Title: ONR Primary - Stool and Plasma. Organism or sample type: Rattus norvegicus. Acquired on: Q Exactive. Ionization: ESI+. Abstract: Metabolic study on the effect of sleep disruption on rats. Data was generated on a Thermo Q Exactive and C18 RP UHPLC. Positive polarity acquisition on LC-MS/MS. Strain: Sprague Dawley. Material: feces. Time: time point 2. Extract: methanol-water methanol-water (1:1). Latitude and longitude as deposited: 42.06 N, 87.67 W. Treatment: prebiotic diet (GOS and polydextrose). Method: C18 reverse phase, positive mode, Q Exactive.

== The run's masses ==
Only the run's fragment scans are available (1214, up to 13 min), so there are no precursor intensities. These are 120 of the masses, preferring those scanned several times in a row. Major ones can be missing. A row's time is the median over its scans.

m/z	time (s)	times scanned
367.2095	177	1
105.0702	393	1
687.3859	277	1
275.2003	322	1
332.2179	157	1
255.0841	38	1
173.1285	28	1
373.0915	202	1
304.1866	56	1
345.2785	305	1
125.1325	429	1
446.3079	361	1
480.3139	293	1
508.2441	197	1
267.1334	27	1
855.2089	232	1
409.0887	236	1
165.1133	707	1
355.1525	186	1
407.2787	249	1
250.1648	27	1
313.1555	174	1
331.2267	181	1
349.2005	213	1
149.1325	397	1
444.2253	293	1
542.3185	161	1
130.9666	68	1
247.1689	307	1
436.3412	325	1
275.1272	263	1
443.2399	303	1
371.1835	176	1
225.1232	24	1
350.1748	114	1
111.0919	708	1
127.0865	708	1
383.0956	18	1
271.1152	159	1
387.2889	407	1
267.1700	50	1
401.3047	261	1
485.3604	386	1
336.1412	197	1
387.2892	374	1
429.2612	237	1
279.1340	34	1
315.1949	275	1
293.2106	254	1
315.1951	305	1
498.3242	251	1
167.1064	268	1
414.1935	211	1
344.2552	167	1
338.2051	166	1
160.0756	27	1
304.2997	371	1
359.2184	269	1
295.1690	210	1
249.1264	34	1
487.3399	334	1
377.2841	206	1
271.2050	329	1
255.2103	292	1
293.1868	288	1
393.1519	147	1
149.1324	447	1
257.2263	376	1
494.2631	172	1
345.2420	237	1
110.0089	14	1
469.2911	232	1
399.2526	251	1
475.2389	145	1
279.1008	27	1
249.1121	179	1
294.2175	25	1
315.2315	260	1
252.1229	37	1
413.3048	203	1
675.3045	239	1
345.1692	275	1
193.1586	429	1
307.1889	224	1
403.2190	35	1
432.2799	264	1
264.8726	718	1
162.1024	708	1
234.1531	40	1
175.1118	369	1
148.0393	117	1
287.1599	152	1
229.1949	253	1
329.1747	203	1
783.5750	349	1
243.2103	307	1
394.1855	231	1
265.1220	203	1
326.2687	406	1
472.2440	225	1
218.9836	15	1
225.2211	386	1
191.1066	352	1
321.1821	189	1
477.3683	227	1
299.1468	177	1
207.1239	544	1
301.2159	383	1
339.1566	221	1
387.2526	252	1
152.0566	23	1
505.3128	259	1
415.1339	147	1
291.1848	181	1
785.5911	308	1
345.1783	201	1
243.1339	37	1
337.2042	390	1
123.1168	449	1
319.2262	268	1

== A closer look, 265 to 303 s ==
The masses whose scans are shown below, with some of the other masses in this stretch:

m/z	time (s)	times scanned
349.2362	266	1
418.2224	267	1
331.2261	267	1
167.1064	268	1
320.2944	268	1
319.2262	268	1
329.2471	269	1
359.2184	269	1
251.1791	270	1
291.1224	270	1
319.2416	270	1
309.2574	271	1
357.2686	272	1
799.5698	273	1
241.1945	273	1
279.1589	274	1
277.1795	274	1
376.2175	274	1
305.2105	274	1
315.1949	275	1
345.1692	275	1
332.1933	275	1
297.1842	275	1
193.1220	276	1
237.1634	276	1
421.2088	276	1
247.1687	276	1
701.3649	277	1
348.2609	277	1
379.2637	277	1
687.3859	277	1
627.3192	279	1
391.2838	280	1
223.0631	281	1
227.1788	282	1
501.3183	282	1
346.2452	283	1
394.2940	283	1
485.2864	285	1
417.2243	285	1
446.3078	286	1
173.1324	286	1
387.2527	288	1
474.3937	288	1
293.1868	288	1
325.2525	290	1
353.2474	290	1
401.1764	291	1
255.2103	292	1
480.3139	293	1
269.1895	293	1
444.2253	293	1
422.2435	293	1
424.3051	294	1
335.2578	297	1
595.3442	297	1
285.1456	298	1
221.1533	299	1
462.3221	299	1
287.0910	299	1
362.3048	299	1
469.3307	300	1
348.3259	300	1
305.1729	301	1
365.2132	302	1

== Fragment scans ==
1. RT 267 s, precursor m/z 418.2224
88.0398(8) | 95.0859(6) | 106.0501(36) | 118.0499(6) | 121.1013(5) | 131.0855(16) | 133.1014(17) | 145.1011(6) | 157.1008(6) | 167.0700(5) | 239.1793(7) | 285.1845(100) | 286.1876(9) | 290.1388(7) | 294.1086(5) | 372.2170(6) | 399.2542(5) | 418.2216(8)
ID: The ion is C23H32NO6+.
Annotated peaks: 418.2216 C23H32NO6+ precursor; 372.2170 C22H30NO4+; 290.1388 C16H20NO4+; 285.1845 C19H25O2+; 239.1793 C18H23+; 167.0700 C9H11O3+; 157.1008 C12H13+; 145.1011 C11H13+; 133.1014 C10H13+; 131.0855 C10H11+; 121.1013 C9H13+; 118.0499 C4H8NO3+; 106.0501 C3H8NO3+; 95.0859 C7H11+; 88.0398 C3H6NO2+

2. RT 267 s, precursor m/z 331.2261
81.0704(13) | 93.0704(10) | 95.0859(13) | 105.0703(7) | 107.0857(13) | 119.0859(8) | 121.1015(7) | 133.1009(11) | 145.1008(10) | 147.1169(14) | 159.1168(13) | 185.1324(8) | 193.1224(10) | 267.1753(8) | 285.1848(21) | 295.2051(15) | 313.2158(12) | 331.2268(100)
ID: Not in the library, but it fragments like 9-acetyl-17-hydroxy-10,14-dimethyl-20-oxahexacyclo[11.9.0.0<2,10>.0<4,9>.0<14, 19>.0<19,21>]docosane (CC(=O)C12CCCCC1CC1C3CC4OC45CC(O)CCC5(C)C3CCC12C) offset by -56.0626 = -C4H8. 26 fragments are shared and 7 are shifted. That gives C21H30O3 ([M+H]+). The scaffold is a hypothesis.
Annotated peaks: 331.2268 C21H31O3+ precursor; 313.2158 C21H29O2+; 295.2051 C21H27O+; 185.1324 C14H17+; 159.1168 C12H15+; 147.1169 C11H15+; 145.1008 C11H13+; 133.1009 C10H13+; 121.1015 C9H13+; 119.0859 C9H11+; 107.0857 C8H11+; 105.0703 C8H9+; 95.0859 C7H11+; 93.0704 C7H9+; 81.0704 C6H9+

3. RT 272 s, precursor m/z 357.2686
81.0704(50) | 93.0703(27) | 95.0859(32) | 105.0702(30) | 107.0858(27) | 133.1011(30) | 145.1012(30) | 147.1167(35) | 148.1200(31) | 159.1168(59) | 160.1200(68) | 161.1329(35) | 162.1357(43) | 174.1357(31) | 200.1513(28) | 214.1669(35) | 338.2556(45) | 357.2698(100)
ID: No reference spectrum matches. Formula: undetermined. Fragments with one fitting formula: 147.1167 C11H15+, 145.1012 C11H13+, 133.1011 C10H13+, 107.0858 C8H11+, 105.0702 C8H9+, 95.0859 C7H11+, 93.0703 C7H9+, 81.0704 C6H9+.

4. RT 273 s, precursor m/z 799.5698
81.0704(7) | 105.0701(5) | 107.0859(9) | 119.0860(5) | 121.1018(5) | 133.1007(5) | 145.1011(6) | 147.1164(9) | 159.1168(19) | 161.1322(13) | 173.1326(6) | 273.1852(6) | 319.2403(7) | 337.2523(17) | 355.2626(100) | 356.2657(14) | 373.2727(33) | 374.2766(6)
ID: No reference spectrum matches. Formula: undetermined. Fragments with one fitting formula: 173.1326 C13H17+, 161.1322 C12H17+, 159.1168 C12H15+, 147.1164 C11H15+, 145.1011 C11H13+, 119.0860 C9H11+, 107.0859 C8H11+, 105.0701 C8H9+, 81.0704 C6H9+.

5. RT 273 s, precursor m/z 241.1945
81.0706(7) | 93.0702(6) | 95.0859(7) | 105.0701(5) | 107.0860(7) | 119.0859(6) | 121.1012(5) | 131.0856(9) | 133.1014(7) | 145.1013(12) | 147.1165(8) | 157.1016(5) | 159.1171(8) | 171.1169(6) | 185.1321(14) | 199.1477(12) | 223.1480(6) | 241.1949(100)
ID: Ion C18H25+, likely [M+H-2H2O]+ of C18H28O2; structure open.
Chance of each structure: 19 norandrosterone, CC12CCC3C4CCC(O)CC4CCC3C1CCC2=O as [M+H-2H2O]+ (0.21); CC1=C2CCC3C4=C(CCC3C2CC1)CC(O)CC4 as [M+H-H2O]+ (0.08); CC12CCC3C4=C(CCCC4)CCC3C1CCC2=O as [M+H-H2O]+ (0.03); not listed (0.68)
Annotated peaks: 241.1949 C18H25+ precursor; 199.1477 C15H19+; 185.1321 C14H17+; 171.1169 C13H15+; 159.1171 C12H15+; 157.1016 C12H13+; 147.1165 C11H15+; 145.1013 C11H13+; 133.1014 C10H13+; 131.0856 C10H11+; 121.1012 C9H13+; 119.0859 C9H11+; 107.0860 C8H11+; 105.0701 C8H9+; 95.0859 C7H11+; 93.0702 C7H9+; 81.0706 C6H9+

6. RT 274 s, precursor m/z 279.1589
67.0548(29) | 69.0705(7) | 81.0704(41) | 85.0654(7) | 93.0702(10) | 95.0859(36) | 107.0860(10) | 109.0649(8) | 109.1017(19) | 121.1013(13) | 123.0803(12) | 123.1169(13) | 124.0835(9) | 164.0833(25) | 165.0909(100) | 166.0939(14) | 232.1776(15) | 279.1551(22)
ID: Ion C16H23O4+, likely [M+H]+ of C16H22O4; structure open.
Chance of each structure for C16H22O4 [M+H]+: alpha-Cehc, Cc1c(C)c2c(c(C)c1O)CCC(C)(CCC(=O)O)O2 (0.14); alpha-tocopheronolactone, Cc1c(C)c(O)c(CCC2(C)CCC(=O)O2)c(C)c1O (0.10); CC(=O)OCC1(C)CCc2c(C)c(O)c(C)c(C)c2O1 (0.04); not listed (0.72)
Annotated peaks: 165.0909 C10H13O2+; 164.0833 C10H12O2+•; 123.1169 C9H15+; 123.0803 C8H11O+; 121.1013 C9H13+; 109.1017 C8H13+; 109.0649 C7H9O+; 107.0860 C8H11+; 95.0859 C7H11+; 93.0702 C7H9+; 85.0654 C5H9O+; 81.0704 C6H9+; 69.0705 C5H9+; 67.0548 C5H7+

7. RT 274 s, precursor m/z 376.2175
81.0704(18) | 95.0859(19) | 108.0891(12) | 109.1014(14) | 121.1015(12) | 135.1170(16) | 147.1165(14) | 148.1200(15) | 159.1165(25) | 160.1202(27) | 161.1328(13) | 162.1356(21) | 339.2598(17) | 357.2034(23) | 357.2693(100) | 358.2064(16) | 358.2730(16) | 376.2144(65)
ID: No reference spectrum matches. Formula: undetermined. Losses from the precursor: H2O to 358.2064. Fragments with one fitting formula: 161.1328 C12H17+, 159.1165 C12H15+, 147.1165 C11H15+, 135.1170 C10H15+, 121.1015 C9H13+, 109.1014 C8H13+, 95.0859 C7H11+, 81.0704 C6H9+.

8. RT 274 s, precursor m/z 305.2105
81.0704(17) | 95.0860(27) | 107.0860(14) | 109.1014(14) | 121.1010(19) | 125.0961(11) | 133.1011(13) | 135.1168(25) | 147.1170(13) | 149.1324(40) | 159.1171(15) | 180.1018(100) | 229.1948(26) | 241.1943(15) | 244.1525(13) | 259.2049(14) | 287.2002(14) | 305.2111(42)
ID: The ion is C19H29O3+.
Annotated peaks: 305.2111 C19H29O3+ precursor; 287.2002 C19H27O2+; 259.2049 C18H27O+; 241.1943 C18H25+; 229.1948 C17H25+; 159.1171 C12H15+; 149.1324 C11H17+; 147.1170 C11H15+; 135.1168 C10H15+; 133.1011 C10H13+; 125.0961 C8H13O+; 121.1010 C9H13+; 109.1014 C8H13+; 107.0860 C8H11+; 95.0860 C7H11+; 81.0704 C6H9+

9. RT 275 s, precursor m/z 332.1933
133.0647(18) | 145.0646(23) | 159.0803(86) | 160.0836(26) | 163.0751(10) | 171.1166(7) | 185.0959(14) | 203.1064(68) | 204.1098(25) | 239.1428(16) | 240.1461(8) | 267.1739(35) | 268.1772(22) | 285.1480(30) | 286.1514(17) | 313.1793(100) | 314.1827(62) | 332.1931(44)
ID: Tentatively 15-Hydroxy-7-oxodehydroabietic acid, CC(C)(O)c1ccc2c(c1)C(=O)CC1C(C)(C(=O)O)CCCC21C or a related isomer (C20H26O4, [M+H]+). Likely class: Prenol lipids. What was isolated is the M+1 isotope of that ion.

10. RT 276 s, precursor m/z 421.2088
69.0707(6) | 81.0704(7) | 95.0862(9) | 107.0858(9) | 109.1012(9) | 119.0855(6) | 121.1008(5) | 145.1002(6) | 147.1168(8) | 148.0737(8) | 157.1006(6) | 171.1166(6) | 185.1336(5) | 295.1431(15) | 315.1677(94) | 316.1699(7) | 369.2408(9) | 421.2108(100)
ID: Ion formula probably C23H30N2NaO4+.
Annotated peaks: 421.2108 C23H30N2NaO4+ precursor; 315.1677 C16H24N2NaO3+; 171.1166 C13H15+; 157.1006 C12H13+; 148.0737 C7H11NNaO+; 147.1168 C11H15+; 121.1008 C9H13+; 119.0855 C9H11+; 109.1012 C8H13+; 107.0858 C8H11+; 95.0862 C7H11+; 81.0704 C6H9+; 69.0707 C5H9+

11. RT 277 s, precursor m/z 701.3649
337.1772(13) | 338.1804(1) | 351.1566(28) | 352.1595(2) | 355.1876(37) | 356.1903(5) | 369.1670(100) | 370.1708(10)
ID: Ion formula probably C40H54NaO9+.
Annotated peaks: 369.1670 C20H26NaO5+; 355.1876 C20H28NaO4+; 351.1566 C20H24NaO4+; 337.1772 C20H26NaO3+

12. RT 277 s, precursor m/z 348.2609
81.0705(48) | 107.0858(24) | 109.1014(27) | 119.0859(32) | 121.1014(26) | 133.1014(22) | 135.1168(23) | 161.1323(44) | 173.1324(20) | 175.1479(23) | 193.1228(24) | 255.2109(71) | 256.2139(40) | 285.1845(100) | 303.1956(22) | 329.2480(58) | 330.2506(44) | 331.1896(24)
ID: Ion formula probably C22H35O3+. What was isolated is the M+1 isotope of that ion.

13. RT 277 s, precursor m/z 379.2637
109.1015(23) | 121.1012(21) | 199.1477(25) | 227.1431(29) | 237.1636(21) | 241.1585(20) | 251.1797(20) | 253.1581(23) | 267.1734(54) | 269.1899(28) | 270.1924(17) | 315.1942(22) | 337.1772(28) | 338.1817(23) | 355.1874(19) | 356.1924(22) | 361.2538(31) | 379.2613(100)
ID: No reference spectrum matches. Formula: undetermined. Losses from the precursor: H2O to 361.2538. Fragments with one fitting formula: 121.1012 C9H13+, 109.1015 C8H13+.

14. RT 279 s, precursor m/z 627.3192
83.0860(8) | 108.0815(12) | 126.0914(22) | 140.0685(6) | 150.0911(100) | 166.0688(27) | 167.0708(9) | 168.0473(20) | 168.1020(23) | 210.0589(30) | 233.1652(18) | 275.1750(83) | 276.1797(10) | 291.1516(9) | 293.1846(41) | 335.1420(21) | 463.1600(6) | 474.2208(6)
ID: Ion C33H47N4O6S+, likely [M+H]+ of C33H46N4O6S; structure open.
Annotated peaks: 335.1420 C17H23N2O3S+; 275.1750 C16H23N2O2+; 233.1652 C14H21N2O+; 210.0589 C10H12NO2S+; 168.1020 C9H14NO2+; 168.0473 C8H10NOS+; 166.0688 C9H12NS+; 150.0911 C9H12NO+; 126.0914 C7H12NO+; 108.0815 C7H10N+; 83.0860 C6H11+

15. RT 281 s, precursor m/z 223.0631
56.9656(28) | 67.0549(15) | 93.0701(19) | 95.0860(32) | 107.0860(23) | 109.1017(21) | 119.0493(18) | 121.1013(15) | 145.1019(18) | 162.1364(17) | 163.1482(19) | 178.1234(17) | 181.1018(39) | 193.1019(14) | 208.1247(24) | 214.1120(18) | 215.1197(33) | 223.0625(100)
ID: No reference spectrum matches. Formula: undetermined. Fragments with one fitting formula: 107.0860 C8H11+, 95.0860 C7H11+, 93.0701 C7H9+.

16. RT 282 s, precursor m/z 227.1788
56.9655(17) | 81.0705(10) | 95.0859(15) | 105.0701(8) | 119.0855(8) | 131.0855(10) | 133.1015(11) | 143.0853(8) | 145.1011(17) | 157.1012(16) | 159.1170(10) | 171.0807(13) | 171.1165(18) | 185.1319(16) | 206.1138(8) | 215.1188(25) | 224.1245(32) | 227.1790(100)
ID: Ion formula probably C17H23+.
Annotated peaks: 227.1790 C17H23+ precursor; 185.1319 C14H17+; 171.1165 C13H15+; 159.1170 C12H15+; 157.1012 C12H13+; 145.1011 C11H13+; 143.0853 C11H11+; 133.1015 C10H13+; 131.0855 C10H11+; 119.0855 C9H11+; 105.0701 C8H9+; 95.0859 C7H11+; 81.0705 C6H9+

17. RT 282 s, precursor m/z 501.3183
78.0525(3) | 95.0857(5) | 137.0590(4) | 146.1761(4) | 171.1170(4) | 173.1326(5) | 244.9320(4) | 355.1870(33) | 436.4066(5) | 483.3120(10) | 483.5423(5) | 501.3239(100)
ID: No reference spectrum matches. Formula: undetermined. Fragments with one fitting formula: 173.1326 C13H17+, 171.1170 C13H15+, 95.0857 C7H11+.

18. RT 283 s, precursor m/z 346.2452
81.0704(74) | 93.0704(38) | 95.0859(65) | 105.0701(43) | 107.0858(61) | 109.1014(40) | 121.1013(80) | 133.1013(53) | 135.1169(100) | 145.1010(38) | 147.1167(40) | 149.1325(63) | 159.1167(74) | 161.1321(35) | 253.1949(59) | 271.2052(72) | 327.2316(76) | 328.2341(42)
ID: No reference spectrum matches. Formula: undetermined. Losses from the precursor: H2O to 328.2341. Fragments with one fitting formula: 161.1321 C12H17+, 149.1325 C11H17+, 147.1167 C11H15+, 145.1010 C11H13+, 135.1169 C10H15+, 133.1013 C10H13+, 121.1013 C9H13+, 109.1014 C8H13+, 107.0858 C8H11+, 105.0701 C8H9+, 95.0859 C7H11+, 93.0704 C7H9+, 81.0704 C6H9+.

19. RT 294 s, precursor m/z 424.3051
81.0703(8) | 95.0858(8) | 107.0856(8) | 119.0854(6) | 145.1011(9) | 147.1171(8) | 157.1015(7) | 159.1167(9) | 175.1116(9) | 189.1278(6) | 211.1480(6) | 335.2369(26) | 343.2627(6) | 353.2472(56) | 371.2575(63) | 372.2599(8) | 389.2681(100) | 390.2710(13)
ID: The ion is C24H42NO5+. Likely class: Steroids and steroid derivatives.
Annotated peaks: 389.2681 C24H37O4+; 371.2575 C24H35O3+; 353.2472 C24H33O2+; 343.2627 C23H35O2+; 335.2369 C24H31O+; 211.1480 C16H19+; 189.1278 C13H17O+; 175.1116 C12H15O+; 159.1167 C12H15+; 157.1015 C12H13+; 147.1171 C11H15+; 145.1011 C11H13+; 119.0854 C9H11+; 107.0856 C8H11+; 95.0858 C7H11+; 81.0703 C6H9+

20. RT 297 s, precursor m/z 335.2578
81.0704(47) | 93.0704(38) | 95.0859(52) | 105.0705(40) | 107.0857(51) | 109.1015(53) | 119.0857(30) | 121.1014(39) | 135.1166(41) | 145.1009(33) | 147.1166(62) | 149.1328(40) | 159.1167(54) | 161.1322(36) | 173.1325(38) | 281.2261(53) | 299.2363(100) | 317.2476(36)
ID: Tentatively 11-Keto-pregnanediol, CC(O)C1CCC2C3CCC4CC(O)CCC4(C)C3C(=O)CC12C or a related isomer (C21H34O3, [M+H]+).
Chance of each structure for C21H34O3 [M+H]+: 11-Keto-pregnanediol, CC(O)C1CCC2C3CCC4CC(O)CCC4(C)C3C(=O)CC12C (0.11); not listed (0.89)
Annotated peaks: 317.2476 C21H33O2+; 299.2363 C21H31O+; 281.2261 C21H29+; 173.1325 C13H17+; 161.1322 C12H17+; 159.1167 C12H15+; 149.1328 C11H17+; 147.1166 C11H15+; 145.1009 C11H13+; 135.1166 C10H15+; 121.1014 C9H13+; 119.0857 C9H11+; 109.1015 C8H13+; 107.0857 C8H11+; 105.0705 C8H9+; 95.0859 C7H11+; 93.0704 C7H9+; 81.0704 C6H9+

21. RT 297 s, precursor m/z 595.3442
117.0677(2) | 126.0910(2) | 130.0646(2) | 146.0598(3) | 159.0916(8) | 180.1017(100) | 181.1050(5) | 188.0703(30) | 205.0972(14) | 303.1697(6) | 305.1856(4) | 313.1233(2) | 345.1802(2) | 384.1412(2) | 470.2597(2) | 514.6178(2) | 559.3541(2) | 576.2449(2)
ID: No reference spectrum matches. Tentative formulas, best first: C28H47N6O8+, score 0.19. Fragments with one fitting formula: 159.0916 C10H11N2+.

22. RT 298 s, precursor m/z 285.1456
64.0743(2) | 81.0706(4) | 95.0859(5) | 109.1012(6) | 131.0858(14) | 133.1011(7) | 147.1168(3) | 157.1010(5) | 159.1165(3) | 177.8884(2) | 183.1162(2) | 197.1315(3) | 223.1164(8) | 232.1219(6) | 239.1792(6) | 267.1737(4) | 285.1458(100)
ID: Ion C16H22NaO3+, likely [M+Na]+ of C16H22O3; structure open. A better scan would help confirm this.
Chance of each structure for C16H22O3 [M+Na]+: fencibutirol, CCC(C(=O)O)C1(O)CCC(c2ccccc2)CC1 (0.28); 2-(1-hydroxy-4-methylcyclohexyl)-2-phenylpropanoic acid, CC1CCC(O)(C(C)(C(=O)O)c2ccccc2)CC1 (0.06); CC(=O)C(c1ccoc1)C1(C)CCCC(C)(C)C1=O (0.03); not listed (0.63)
Annotated peaks: 285.1458 C16H22NaO3+ precursor; 183.1162 C14H15+; 159.1165 C12H15+; 157.1010 C12H13+; 147.1168 C11H15+; 133.1011 C10H13+; 131.0858 C10H11+; 109.1012 C8H13+; 95.0859 C7H11+; 81.0706 C6H9+

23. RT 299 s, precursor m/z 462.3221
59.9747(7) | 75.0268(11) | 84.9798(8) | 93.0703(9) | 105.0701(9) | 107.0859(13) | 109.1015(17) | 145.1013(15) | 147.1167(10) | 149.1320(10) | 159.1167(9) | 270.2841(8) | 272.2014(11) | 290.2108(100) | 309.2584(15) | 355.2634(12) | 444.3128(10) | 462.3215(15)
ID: Ion C27H44NO5+, likely [M+H]+ of C27H43NO5; structure open. Likely class: Steroids and steroid derivatives.
Chance of each structure for C27H43NO5 [M+H]+: CC(NC(=O)CCC(C)C1CCC2C3CCC4CC(O)CCC4(C)C3CC(=O)C12C)C(=O)O (in silico) (0.10); CC(CCC(=O)N(C)CC(=O)O)C1CCC2C3CCC4CC(O)CCC4(C)C3CC(=O)C12C (in silico) (0.03); not listed (0.87)
Annotated peaks: 462.3215 C27H44NO5+ precursor; 355.2634 C24H35O2+; 309.2584 C23H33+; 290.2108 C18H28NO2+; 272.2014 C18H26NO+; 159.1167 C12H15+; 149.1320 C11H17+; 147.1167 C11H15+; 145.1013 C11H13+; 109.1015 C8H13+; 107.0859 C8H11+; 105.0701 C8H9+; 93.0703 C7H9+

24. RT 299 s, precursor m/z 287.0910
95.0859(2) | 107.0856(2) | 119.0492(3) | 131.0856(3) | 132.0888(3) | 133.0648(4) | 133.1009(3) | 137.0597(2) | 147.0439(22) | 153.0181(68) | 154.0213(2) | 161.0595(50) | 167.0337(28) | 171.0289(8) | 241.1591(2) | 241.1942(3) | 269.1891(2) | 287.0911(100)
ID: Tentative: isosakuranetin (C16H14O5, [M+H]+), COc1ccc(C2CC(=O)c3c(O)cc(O)cc3O2)cc1, or a close isomer.
Annotated peaks: 287.0911 C16H15O5+ precursor; 171.0289 C7H7O5+; 167.0337 C8H7O4+; 161.0595 C10H9O2+; 153.0181 C7H5O4+; 147.0439 C9H7O2+; 137.0597 C8H9O2+; 133.0648 C9H9O+; 119.0492 C8H7O+

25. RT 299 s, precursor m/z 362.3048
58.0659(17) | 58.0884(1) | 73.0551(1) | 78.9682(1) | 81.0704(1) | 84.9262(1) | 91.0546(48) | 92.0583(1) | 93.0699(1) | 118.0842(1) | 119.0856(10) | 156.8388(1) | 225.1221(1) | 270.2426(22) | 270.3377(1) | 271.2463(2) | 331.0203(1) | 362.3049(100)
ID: Tentatively C[N+](C)(CCCCCCCCCCCCCC(=O)O)Cc1ccccc1 or a related isomer (C23H40NO2, [M]+).
Annotated peaks: 362.3049 C23H40NO2+ precursor; 270.2426 C16H32NO2+; 119.0856 C9H11+; 91.0546 C7H7+; 58.0659 C3H8N+

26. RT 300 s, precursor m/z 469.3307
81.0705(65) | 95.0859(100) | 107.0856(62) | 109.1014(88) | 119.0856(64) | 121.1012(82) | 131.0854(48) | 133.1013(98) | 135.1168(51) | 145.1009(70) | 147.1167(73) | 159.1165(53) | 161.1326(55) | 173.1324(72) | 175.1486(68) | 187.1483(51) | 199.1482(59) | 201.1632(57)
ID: The ion is C30H45O4+.
Annotated peaks: 201.1632 C15H21+; 199.1482 C15H19+; 187.1483 C14H19+; 175.1486 C13H19+; 173.1324 C13H17+; 161.1326 C12H17+; 159.1165 C12H15+; 147.1167 C11H15+; 145.1009 C11H13+; 135.1168 C10H15+; 133.1013 C10H13+; 131.0854 C10H11+; 121.1012 C9H13+; 119.0856 C9H11+; 109.1014 C8H13+; 107.0856 C8H11+; 95.0859 C7H11+; 81.0705 C6H9+

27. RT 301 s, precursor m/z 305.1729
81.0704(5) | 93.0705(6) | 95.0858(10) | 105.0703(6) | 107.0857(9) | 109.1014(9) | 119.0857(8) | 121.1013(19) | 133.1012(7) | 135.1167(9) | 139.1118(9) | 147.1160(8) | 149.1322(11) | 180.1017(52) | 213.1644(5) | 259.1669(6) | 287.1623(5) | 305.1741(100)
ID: Ion formula probably C18H25O4+.
Annotated peaks: 305.1741 C18H25O4+ precursor; 213.1644 C16H21+; 149.1322 C11H17+; 147.1160 C11H15+; 139.1118 C9H15O+; 135.1167 C10H15+; 133.1012 C10H13+; 121.1013 C9H13+; 119.0857 C9H11+; 109.1014 C8H13+; 107.0857 C8H11+; 105.0703 C8H9+; 95.0858 C7H11+; 93.0705 C7H9+; 81.0704 C6H9+

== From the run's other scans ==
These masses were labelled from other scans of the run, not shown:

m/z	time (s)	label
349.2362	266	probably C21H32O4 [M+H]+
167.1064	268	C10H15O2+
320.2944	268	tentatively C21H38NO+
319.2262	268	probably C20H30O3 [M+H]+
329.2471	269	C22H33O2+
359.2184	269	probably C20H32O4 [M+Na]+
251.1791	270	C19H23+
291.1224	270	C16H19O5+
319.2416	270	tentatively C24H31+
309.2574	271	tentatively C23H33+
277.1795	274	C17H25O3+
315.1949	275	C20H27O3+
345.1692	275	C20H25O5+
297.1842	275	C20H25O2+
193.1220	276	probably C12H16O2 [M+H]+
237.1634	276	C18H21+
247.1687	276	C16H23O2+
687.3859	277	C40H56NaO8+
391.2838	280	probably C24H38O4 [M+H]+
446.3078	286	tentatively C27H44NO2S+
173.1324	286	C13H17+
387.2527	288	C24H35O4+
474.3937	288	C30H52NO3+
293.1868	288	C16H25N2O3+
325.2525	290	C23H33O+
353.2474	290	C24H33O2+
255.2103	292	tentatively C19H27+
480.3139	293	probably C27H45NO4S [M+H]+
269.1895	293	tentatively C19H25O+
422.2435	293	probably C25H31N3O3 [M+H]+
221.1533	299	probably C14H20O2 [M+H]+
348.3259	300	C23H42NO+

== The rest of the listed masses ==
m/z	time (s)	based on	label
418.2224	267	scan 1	C23H32NO6+
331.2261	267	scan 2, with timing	probably [M+H-H2O]+ of the molecule that gives 349.2362 (C21H32O4)
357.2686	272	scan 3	unknown
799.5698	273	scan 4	unknown
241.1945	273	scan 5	probably C18H28O2 [M+H-2H2O]+
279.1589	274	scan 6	probably C16H22O4 [M+H]+
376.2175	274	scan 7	unknown
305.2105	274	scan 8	C19H29O3+
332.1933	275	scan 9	perhaps an isotope peak of C20H27O4+
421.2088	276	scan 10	tentatively C23H30N2NaO4+
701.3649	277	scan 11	tentatively C40H54NaO9+
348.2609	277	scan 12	perhaps an isotope peak of C22H35O3+
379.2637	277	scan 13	unknown
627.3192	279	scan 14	probably C33H46N4O6S [M+H]+
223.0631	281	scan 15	unknown
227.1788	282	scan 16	tentatively C17H23+
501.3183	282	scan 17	unknown
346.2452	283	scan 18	unknown
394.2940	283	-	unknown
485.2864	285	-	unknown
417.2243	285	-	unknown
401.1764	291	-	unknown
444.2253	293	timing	probably [M+Na]+ of the molecule that gives 422.2435 (C25H31N3O3)
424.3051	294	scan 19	C24H42NO5+
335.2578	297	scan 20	tentatively 11-Keto-pregnanediol or an isomer, C21H34O3 [M+H]+
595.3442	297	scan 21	unknown
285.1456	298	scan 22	probably C16H22O3 [M+Na]+
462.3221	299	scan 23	probably C27H43NO5 [M+H]+
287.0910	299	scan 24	tentatively isosakuranetin or an isomer, C16H14O5 [M+H]+
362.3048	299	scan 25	tentatively C[N+](C)(CCCCCCCCCCCCCC(=O)O)Cc1ccccc1 or an isomer, C23H40NO2 [M]+
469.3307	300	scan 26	C30H45O4+
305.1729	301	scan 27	tentatively C18H25O4+
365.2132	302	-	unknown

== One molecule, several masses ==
- At 266 s, 2 masses probably come from one molecule, C21H32O4: 349.2362 [M+H]+ and 331.2261 [M+H-H2O]+.
- At 293 s, 2 masses probably come from one molecule, C25H31N3O3: 422.2435 [M+H]+ and 444.2253 [M+Na]+.